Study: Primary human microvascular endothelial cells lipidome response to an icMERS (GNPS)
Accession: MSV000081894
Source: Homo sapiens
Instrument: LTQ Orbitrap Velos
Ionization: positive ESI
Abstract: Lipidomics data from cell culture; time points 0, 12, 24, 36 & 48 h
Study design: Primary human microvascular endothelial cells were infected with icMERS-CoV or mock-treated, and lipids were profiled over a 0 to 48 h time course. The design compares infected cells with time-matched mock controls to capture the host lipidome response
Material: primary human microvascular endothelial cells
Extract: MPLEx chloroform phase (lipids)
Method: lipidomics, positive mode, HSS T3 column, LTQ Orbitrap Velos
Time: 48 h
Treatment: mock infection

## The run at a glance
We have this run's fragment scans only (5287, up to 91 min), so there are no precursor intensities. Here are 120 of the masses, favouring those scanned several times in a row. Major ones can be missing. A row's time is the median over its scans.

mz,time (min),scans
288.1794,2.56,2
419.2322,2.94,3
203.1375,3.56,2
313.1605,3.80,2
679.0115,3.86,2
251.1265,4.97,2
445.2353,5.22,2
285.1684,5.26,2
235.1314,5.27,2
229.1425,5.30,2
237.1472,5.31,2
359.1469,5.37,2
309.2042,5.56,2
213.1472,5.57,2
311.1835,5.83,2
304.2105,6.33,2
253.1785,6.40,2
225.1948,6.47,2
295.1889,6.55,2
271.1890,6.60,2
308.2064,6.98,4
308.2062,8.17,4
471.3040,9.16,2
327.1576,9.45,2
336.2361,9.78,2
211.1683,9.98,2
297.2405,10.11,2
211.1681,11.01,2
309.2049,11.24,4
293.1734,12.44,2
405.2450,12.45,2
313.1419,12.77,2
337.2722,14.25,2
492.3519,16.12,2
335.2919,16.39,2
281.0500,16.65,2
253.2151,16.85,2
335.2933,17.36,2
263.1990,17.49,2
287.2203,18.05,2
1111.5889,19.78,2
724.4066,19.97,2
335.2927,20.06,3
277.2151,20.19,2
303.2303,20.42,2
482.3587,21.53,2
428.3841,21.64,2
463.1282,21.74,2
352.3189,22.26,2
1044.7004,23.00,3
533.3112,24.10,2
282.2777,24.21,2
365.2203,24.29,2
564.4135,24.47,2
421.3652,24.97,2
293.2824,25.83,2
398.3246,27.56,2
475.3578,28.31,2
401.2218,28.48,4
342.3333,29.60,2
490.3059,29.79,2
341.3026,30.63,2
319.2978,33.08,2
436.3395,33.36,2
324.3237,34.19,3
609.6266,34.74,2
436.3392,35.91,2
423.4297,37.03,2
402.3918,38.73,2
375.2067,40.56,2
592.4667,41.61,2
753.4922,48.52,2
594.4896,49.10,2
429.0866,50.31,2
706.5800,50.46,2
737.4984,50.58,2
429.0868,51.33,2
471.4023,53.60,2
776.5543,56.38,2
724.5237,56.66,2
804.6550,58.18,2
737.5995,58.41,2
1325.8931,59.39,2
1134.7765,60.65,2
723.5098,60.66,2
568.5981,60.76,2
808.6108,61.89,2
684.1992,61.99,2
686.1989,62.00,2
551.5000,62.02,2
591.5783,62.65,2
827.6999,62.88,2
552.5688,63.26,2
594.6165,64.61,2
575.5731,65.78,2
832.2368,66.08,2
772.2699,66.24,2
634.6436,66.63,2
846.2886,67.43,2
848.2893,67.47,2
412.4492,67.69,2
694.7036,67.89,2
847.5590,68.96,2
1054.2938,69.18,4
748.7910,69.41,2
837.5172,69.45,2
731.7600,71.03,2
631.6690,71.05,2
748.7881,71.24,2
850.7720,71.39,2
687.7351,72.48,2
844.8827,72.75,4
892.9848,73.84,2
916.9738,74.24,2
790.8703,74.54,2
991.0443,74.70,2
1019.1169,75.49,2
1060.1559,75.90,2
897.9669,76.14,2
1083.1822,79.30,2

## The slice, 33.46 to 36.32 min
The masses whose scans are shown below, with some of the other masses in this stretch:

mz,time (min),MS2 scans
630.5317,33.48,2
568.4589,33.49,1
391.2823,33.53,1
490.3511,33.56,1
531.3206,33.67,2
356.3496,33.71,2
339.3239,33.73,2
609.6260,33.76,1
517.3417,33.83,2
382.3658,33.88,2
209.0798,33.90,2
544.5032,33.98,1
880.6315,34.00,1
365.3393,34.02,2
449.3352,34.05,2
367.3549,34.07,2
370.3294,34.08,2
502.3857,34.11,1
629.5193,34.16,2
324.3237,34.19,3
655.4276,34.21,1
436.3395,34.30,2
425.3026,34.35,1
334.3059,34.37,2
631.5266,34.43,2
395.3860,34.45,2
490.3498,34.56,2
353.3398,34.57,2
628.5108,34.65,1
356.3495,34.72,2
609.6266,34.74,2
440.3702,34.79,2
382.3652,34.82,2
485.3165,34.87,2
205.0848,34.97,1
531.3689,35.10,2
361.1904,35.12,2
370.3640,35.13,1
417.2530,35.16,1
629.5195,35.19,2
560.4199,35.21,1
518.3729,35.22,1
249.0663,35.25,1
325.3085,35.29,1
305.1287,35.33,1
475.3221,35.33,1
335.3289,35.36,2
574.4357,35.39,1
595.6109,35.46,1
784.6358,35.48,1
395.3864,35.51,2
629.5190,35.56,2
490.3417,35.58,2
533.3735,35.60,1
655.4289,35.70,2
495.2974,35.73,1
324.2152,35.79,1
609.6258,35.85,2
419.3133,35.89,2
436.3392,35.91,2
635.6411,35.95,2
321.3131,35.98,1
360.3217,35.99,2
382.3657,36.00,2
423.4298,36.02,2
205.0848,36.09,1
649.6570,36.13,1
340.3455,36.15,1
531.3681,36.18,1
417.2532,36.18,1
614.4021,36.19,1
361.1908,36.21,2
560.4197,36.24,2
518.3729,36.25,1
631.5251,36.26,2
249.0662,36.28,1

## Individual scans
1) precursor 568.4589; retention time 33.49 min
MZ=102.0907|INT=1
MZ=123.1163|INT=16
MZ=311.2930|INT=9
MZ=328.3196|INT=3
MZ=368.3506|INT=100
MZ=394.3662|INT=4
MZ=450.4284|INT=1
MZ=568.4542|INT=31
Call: Small ions: 123.1163 C9H15+.

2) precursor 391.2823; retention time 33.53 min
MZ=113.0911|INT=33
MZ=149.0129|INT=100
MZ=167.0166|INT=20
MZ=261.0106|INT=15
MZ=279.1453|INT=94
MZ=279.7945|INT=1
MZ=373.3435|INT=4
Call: Best ion formula, uncertain: C24H39O4+. Much of the strong signal is not assigned to this ion.

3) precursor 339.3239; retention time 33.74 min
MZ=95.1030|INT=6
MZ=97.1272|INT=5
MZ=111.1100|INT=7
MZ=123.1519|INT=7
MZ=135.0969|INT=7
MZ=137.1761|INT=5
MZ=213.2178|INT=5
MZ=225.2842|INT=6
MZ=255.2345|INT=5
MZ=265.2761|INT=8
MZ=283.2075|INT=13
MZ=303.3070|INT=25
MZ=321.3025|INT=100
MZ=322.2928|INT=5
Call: The ion is C22H43O2+. This scan alone may not settle the call.

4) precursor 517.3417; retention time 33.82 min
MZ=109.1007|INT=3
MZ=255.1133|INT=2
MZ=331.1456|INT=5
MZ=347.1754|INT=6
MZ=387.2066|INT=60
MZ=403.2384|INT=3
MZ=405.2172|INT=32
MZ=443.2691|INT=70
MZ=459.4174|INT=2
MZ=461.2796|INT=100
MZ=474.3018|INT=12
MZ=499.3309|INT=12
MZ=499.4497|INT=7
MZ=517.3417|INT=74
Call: Tentative formulas, best first: C31H50O4P+ 0.50. If C31H50O4P+: assigned ions: 499.3309 C31H48O3P+, 461.2796 C27H42O4P+, 443.2691 C27H40O3P+, 405.2172 C23H34O4P+, 387.2066 C23H32O3P+, 347.1754 C20H28O3P+, 331.1456 C19H24O3P+. Precursor loses H2O to 499.3309, C4H8 to 461.2796.

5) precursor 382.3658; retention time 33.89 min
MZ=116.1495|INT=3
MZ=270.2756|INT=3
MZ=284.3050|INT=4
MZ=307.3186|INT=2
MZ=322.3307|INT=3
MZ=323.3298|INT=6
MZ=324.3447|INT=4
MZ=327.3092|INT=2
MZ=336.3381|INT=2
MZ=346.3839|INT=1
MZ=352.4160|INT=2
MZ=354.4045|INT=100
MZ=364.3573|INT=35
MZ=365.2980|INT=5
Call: The ion is C24H48NO2+. This scan alone may not settle the call. Much of the strong signal is not assigned to this ion.

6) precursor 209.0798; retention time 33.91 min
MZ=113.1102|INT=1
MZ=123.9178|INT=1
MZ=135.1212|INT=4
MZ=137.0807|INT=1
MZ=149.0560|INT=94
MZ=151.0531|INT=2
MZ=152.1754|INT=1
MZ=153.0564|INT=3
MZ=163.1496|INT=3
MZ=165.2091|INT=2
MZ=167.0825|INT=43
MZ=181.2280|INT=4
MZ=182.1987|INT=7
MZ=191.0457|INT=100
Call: Reads as siloxane background ion. This scan alone may not settle the call. Estimated probability 0.93.

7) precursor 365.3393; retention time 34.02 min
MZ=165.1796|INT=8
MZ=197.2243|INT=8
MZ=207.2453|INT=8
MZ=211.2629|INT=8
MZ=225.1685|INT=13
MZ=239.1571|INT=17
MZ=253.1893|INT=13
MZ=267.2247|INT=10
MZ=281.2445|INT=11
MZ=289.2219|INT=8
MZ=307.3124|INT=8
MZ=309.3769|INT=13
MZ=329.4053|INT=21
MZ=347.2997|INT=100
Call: The ion is C24H45O2+. This scan alone may not settle the call. Much of the strong signal is not assigned to this ion.

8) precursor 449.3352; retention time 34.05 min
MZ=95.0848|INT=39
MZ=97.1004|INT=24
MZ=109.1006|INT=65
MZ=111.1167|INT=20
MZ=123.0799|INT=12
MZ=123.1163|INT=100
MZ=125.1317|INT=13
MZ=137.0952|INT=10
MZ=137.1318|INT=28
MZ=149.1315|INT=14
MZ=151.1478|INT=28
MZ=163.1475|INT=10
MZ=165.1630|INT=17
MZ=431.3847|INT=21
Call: Tentative formulas, best first: C26H45N2O4+ 0.77. The first would be C26H44N2O4 as [M+H]+. If C26H45N2O4+: assigned product ions: 165.1630 C12H21+, 163.1475 C12H19+, 151.1478 C11H19+, 149.1315 C11H17+, 137.1318 C10H17+, 137.0952 C9H13O+, 125.1317 C9H17+, 123.1163 C9H15+, 123.0799 C8H11O+, 111.1167 C8H15+, 109.1006 C8H13+, 97.1004 C7H13+, 95.0848 C7H11+.

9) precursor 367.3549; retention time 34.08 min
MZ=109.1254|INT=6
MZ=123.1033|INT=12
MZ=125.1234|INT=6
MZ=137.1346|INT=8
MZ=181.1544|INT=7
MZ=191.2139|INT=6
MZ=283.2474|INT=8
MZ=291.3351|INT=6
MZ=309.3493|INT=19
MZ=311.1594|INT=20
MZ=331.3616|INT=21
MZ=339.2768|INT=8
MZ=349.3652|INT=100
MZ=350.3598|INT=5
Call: Best ion formula, uncertain: C24H47O2+. Much of the strong signal is not assigned to this ion.

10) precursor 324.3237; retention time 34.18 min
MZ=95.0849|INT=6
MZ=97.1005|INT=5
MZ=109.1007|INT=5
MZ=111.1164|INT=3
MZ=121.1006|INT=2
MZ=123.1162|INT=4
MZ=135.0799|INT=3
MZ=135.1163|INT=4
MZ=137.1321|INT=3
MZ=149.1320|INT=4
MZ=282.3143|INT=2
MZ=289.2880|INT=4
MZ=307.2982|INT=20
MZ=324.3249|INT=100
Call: A weak lead: FA 21:1 amide, C21H41NO, [M+H]+. Estimated probability 0.63.
Annotated peaks:
- m/z 324.3249 C21H42NO+ (precursor)
- m/z 307.2982 C21H39O+ (loss of NH3)
- m/z 289.2880 C21H37+ (loss of H2O + NH3)
- m/z 282.3143 C19H40N+ (loss of C2H2O)
- m/z 149.1320 C11H17+
- m/z 137.1321 C10H17+
- m/z 135.1163 C10H15+
- m/z 123.1162 C9H15+
- m/z 121.1006 C9H13+
- m/z 111.1164 C8H15+
- m/z 109.1007 C8H13+
- m/z 97.1005 C7H13+
- m/z 95.0849 C7H11+

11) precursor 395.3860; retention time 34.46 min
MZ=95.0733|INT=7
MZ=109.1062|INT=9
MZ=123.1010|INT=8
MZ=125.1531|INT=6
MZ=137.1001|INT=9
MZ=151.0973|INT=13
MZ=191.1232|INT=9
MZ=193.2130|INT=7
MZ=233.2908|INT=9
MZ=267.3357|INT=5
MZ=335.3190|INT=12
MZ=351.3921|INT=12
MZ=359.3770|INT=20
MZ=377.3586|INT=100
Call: The ion is C26H51O2+. This scan alone may not settle the call. Much of the strong signal is not assigned to this ion.

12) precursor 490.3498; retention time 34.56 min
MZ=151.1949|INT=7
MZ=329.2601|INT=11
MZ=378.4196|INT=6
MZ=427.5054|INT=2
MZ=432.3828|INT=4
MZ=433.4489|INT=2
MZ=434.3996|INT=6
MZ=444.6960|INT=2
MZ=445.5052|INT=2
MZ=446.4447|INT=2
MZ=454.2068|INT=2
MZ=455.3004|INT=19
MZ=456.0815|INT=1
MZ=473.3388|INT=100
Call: Best ion formula, uncertain: C29H48NO5+. This scan alone may not settle the call.

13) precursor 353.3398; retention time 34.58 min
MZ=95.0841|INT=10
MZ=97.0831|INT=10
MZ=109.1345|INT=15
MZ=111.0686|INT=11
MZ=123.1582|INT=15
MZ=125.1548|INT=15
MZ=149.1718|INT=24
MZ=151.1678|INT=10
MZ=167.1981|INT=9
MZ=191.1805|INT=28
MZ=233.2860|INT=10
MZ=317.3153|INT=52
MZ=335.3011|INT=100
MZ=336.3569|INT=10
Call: The ion is C23H45O2+. This scan alone may not settle the call.

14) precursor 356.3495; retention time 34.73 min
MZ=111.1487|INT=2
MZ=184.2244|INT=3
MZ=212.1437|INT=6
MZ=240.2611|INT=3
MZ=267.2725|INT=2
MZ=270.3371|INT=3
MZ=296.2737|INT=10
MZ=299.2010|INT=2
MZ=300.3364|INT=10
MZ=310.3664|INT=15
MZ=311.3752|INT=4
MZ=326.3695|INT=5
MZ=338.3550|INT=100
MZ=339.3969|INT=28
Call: Best ion formula, uncertain: C22H46NO2+. This scan alone may not settle the call.

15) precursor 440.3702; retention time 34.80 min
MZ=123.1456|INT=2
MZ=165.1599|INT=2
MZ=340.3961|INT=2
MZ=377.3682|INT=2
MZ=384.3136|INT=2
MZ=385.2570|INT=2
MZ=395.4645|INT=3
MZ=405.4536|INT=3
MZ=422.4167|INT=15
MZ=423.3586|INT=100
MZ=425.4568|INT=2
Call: Best ion formula, uncertain: C26H50NO4+. This scan alone may not settle the call. Much of the strong signal is not assigned to this ion.

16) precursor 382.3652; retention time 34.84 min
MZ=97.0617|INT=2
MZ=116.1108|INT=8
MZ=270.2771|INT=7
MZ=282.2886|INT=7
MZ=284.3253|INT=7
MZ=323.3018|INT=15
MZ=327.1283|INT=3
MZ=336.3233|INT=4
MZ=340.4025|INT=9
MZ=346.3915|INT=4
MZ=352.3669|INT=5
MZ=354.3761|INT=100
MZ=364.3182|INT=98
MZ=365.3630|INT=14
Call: Best ion formula, uncertain: C24H48NO2+.

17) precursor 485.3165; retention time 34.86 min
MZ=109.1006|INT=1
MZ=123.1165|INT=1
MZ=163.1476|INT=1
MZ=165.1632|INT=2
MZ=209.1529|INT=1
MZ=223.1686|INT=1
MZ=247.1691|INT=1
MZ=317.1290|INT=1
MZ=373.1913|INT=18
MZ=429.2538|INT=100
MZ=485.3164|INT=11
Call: Best ion formula, uncertain: C30H46O3P+. Estimated probability 0.64. Likely class: Benzene and substituted derivatives.
Annotated peaks:
- m/z 485.3164 C30H46O3P+ (precursor)
- m/z 429.2538 C26H38O3P+ (loss of C4H8)
- m/z 373.1913 C22H30O3P+

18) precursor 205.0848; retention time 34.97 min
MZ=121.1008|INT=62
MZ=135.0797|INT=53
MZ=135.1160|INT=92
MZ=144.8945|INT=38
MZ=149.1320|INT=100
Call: Best ion formula, uncertain: C12H13O3+. The call may need more than this one scan.

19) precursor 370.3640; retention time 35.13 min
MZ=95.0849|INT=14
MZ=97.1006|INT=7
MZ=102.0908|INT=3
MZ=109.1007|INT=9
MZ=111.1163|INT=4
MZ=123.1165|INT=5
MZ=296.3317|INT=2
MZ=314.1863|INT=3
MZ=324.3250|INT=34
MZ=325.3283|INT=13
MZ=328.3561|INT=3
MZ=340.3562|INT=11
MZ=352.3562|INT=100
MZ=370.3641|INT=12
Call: Small ions: 109.1007 C8H13+, 97.1006 C7H13+, 95.0849 C7H11+.

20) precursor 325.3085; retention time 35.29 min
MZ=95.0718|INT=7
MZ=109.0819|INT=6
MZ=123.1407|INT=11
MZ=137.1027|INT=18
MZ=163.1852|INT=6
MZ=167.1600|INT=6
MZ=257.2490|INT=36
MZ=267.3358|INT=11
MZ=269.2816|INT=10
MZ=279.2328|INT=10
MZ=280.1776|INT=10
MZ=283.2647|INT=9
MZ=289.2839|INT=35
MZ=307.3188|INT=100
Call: Best ion formula, uncertain: C21H41O2+. This scan alone may not settle the call.

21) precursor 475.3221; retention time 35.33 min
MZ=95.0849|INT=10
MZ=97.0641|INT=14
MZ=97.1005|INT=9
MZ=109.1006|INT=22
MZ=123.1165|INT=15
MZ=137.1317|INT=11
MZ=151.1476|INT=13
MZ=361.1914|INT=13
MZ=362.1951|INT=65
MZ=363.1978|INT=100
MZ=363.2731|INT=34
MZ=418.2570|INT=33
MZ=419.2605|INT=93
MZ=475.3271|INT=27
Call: Precursor loses C4H8 to 419.2605. Small ions: 151.1476 C11H19+, 137.1317 C10H17+, 123.1165 C9H15+, 109.1006 C8H13+, 97.1005 C7H13+, 95.0849 C7H11+.

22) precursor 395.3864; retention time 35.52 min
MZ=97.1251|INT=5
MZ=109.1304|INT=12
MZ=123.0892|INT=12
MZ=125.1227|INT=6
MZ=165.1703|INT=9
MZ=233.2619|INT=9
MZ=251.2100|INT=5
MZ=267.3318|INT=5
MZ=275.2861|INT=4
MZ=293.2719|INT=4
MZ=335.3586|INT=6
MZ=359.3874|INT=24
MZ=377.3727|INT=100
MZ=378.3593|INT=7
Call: Best ion formula, uncertain: C26H51O2+.

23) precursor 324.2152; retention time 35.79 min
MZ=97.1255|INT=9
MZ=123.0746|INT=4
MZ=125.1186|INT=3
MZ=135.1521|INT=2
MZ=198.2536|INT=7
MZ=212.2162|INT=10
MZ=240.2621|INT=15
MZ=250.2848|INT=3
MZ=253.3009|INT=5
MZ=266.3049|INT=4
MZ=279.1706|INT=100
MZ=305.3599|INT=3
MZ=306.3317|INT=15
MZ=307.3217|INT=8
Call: Best ion formula, uncertain: C18H30NO4+. This scan alone may not settle the call.

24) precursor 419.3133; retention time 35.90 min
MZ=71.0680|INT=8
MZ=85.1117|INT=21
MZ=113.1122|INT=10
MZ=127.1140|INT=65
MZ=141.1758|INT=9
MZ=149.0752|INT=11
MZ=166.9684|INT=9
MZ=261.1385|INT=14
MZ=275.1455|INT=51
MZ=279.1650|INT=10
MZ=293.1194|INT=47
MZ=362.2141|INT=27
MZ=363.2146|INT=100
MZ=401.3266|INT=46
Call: Best ion formula, uncertain: C26H43O4+. This scan alone may not settle the call. Much of the strong signal is not assigned to this ion.

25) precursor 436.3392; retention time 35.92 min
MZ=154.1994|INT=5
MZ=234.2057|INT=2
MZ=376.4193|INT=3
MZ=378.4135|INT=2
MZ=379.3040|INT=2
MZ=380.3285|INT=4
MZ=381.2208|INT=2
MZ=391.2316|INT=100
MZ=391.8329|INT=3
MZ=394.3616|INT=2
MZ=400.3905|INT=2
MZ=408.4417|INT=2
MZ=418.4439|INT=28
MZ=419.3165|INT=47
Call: Best ion formula, uncertain: C26H46NO4+. This scan alone may not settle the call. Much of the strong signal is not assigned to this ion.

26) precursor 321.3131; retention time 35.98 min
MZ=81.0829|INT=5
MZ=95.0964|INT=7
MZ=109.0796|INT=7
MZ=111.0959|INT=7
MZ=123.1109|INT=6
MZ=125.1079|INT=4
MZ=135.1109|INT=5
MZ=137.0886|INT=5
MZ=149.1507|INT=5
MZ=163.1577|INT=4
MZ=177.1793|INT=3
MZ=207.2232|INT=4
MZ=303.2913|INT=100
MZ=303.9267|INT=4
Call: Best ion formula, uncertain: C22H41O+. This scan alone may not settle the call. Much of the strong signal is not assigned to this ion.

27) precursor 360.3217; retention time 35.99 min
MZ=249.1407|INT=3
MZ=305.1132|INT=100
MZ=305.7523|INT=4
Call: The ion is C22H43NNaO+. This ion alone may not settle the call. Much of the strong signal is not assigned to this ion.

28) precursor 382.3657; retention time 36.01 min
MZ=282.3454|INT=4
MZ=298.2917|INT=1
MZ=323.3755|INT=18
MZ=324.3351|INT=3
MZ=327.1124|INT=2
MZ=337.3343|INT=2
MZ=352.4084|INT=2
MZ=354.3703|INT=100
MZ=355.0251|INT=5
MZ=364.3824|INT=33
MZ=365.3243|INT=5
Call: Best ion formula, uncertain: C24H48NO2+. Estimated probability 0.77.
Annotated peaks:
- m/z 354.3703 C23H48NO+ (loss of CO)

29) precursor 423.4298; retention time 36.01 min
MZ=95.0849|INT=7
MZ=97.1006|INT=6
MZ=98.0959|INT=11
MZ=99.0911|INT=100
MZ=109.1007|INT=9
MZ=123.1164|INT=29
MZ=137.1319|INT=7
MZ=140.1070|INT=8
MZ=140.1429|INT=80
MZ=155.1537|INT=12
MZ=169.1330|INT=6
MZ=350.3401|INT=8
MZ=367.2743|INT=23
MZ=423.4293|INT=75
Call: Tentatively N-(2,2,6,6-tetramethylpiperidin-4-yl)octadecanamide, CCCCCCCCCCCCCCCCCC(=O)NC1CC(C)(C)NC(C)(C)C1 or a related isomer (C27H54N2O, [M+H]+). Estimated probability 0.64.
Annotated peaks:
- m/z 423.4293 C27H55N2O+ (precursor)
- m/z 350.3401 C23H44NO+ (loss of C4H11N)
- m/z 169.1330 C9H17N2O+
- m/z 155.1537 C9H19N2+
- m/z 140.1429 C9H18N+
- m/z 140.1070 C8H14NO+
- m/z 137.1319 C10H17+
- m/z 123.1164 C9H15+
- m/z 109.1007 C8H13+
- m/z 99.0911 C5H11N2+
- m/z 98.0959 C6H12N+
- m/z 97.1006 C7H13+
- m/z 95.0849 C7H11+

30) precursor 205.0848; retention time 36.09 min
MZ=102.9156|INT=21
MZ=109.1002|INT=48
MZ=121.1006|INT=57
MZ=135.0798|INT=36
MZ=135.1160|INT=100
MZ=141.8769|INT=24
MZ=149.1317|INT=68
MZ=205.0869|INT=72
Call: The ion is C12H13O3+. This scan alone may not settle the call.

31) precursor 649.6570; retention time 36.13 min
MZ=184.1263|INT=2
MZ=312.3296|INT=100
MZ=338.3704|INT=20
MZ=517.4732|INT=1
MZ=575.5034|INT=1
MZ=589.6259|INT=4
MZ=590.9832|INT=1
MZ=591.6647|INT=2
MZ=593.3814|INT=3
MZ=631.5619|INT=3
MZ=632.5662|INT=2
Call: Best ion formula, uncertain: C42H85N2O2+. Much of the strong signal is not assigned to this ion.

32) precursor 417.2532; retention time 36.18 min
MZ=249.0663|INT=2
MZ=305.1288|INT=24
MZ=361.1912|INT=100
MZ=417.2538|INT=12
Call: Ion C25H38O3P+, likely [M+H]+ of C25H37O3P; structure open. Estimated probability 0.88. Likely class: Benzene and substituted derivatives.
Possible structures for C25H37O3P [M+H]+ (probability):
- 8% CC(C)(C)c1ccc(OP(C)(=O)Oc2ccc(C(C)(C)C)cc2C(C)(C)C)cc1 (in silico)
- 5% Cc1ccc(OP(O)Oc2ccc(C(C)(C)C)cc2C(C)(C)C)c(C(C)(C)C)c1
- 4% Cc1cc(C(C)(C)C)ccc1OP(O)Oc1ccc(C(C)(C)C)cc1C(C)(C)C
- 83% none of these
Annotated peaks:
- m/z 417.2538 C25H38O3P+ (precursor)
- m/z 361.1912 C21H30O3P+ (loss of C4H8)
- m/z 305.1288 C17H22O3P+

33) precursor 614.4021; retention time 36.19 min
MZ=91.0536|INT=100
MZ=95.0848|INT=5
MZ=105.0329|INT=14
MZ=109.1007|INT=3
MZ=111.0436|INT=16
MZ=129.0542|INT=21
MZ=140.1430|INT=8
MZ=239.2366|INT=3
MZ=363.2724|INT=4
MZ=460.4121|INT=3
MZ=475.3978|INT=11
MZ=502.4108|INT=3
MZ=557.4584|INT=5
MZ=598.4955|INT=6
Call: Ion C36H56NO7+, likely [M+NH4]+ of C36H52O7; structure open. Estimated probability 0.85.
Possible structures for C36H52O7 [M+NH4]+ (probability):
- 18% CCCCCCCCCCCCCCCC(=O)OCC(O)C1OC(c2ccccc2)OC2COC(c3ccccc3)OC21
- 10% CC(C)CCCCCCCCCCCCC(=O)OCC(O)C1OC(c2ccccc2)OC2COC(c3ccccc3)OC21
- 72% none of these
Annotated peaks:
- m/z 129.0542 C6H9O3+
- m/z 111.0436 C6H7O2+
- m/z 105.0329 C7H5O+
- m/z 95.0848 C7H11+
- m/z 91.0536 C7H7+

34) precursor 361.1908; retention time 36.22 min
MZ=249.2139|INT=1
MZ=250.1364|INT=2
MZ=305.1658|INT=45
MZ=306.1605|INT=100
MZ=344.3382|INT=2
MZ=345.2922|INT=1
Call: Best ion formula, uncertain: C21H30O3P+. This scan alone may not settle the call.

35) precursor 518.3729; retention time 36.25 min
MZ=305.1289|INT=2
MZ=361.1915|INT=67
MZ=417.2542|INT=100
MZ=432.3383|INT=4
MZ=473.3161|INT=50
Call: Tentative formulas, best first: C31H53NO3P+ 0.25. Precursor loses C2H7N to 473.3161.

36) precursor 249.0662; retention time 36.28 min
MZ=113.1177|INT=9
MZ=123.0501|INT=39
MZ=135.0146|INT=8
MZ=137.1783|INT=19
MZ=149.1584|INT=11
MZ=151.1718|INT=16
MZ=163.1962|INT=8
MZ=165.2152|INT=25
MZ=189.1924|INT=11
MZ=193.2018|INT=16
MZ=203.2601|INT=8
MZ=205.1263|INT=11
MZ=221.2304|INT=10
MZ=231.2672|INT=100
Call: The ion is C13H14O3P+. This scan alone may not settle the call.

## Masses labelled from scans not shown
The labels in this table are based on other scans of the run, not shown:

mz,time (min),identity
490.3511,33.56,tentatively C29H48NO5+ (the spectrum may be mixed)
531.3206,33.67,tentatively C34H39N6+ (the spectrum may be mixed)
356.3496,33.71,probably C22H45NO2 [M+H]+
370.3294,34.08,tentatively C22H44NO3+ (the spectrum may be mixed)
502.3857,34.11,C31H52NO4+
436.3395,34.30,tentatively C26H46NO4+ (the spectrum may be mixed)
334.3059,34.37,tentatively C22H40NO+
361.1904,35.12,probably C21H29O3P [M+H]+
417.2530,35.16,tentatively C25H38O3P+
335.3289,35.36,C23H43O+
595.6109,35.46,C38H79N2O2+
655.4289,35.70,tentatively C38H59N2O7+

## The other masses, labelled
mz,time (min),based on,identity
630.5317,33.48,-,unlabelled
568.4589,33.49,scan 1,unlabelled
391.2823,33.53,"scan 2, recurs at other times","tentatively C24H39O4+ (the spectrum may be mixed) (perhaps background, or a peak's tail)"
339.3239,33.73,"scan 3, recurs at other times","probably C22H43O2+ (perhaps background, or a peak's tail)"
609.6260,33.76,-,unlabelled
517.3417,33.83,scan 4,unlabelled
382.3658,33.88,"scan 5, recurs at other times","probably C24H48NO2+ (the spectrum may be mixed) (perhaps background, or a peak's tail)"
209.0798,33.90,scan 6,probably a siloxane background ion
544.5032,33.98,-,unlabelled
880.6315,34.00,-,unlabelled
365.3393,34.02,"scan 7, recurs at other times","probably C24H45O2+ (the spectrum may be mixed) (perhaps background, or a peak's tail)"
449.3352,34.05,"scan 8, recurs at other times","unlabelled (perhaps background, or a peak's tail)"
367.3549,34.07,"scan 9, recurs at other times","tentatively C24H47O2+ (the spectrum may be mixed) (perhaps background, or a peak's tail)"
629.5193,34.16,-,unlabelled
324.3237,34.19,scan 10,"tentatively FA 21:1 amide, C21H41NO [M+H]+, usually a lab contaminant"
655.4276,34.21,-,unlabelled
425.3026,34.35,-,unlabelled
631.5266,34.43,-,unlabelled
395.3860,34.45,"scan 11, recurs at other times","probably C26H51O2+ (the spectrum may be mixed) (perhaps background, or a peak's tail)"
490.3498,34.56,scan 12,tentatively C29H48NO5+
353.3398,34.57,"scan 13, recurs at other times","probably C23H45O2+ (perhaps background, or a peak's tail)"
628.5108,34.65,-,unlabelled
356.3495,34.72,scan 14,tentatively C22H46NO2+
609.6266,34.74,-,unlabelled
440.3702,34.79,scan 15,tentatively C26H50NO4+ (the spectrum may be mixed)
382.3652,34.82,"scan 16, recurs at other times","tentatively C24H48NO2+ (perhaps background, or a peak's tail)"
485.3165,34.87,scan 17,tentatively C30H46O3P+
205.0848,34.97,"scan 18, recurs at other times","tentatively C12H13O3+ (perhaps background, or a peak's tail)"
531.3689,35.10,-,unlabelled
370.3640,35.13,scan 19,unlabelled
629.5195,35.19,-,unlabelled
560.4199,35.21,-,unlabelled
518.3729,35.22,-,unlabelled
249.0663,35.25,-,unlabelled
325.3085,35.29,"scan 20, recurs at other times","tentatively C21H41O2+ (perhaps background, or a peak's tail)"
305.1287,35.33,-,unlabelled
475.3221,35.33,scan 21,unlabelled
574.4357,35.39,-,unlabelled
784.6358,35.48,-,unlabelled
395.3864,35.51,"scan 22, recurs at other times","tentatively C26H51O2+ (perhaps background, or a peak's tail)"
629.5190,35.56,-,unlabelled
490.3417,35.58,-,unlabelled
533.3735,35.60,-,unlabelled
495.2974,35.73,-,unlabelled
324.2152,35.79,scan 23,tentatively C18H30NO4+
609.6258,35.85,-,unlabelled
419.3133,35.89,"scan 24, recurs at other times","tentatively C26H43O4+ (the spectrum may be mixed) (perhaps background, or a peak's tail)"
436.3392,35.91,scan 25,tentatively C26H46NO4+ (the spectrum may be mixed)
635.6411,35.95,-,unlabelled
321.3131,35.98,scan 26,tentatively C22H41O+ (the spectrum may be mixed)
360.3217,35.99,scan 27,probably C22H43NNaO+ (the spectrum may be mixed)
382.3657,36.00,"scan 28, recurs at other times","tentatively C24H48NO2+ (perhaps background, or a peak's tail)"
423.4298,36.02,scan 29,"tentatively N-(2,2,6,6-tetramethylpiperidin-4-yl)octadecanamide or an isomer, C27H54N2O [M+H]+, usually a lab contaminant"
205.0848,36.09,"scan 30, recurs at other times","probably C12H13O3+ (perhaps background, or a peak's tail)"
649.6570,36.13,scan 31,tentatively C42H85N2O2+ (the spectrum may be mixed)
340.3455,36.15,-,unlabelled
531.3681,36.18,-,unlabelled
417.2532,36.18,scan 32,probably C25H37O3P [M+H]+
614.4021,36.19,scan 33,probably C36H52O7 [M+NH4]+
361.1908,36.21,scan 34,tentatively C21H30O3P+
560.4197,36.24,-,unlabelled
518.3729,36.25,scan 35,unlabelled
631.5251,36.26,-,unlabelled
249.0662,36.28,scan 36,probably C13H14O3P+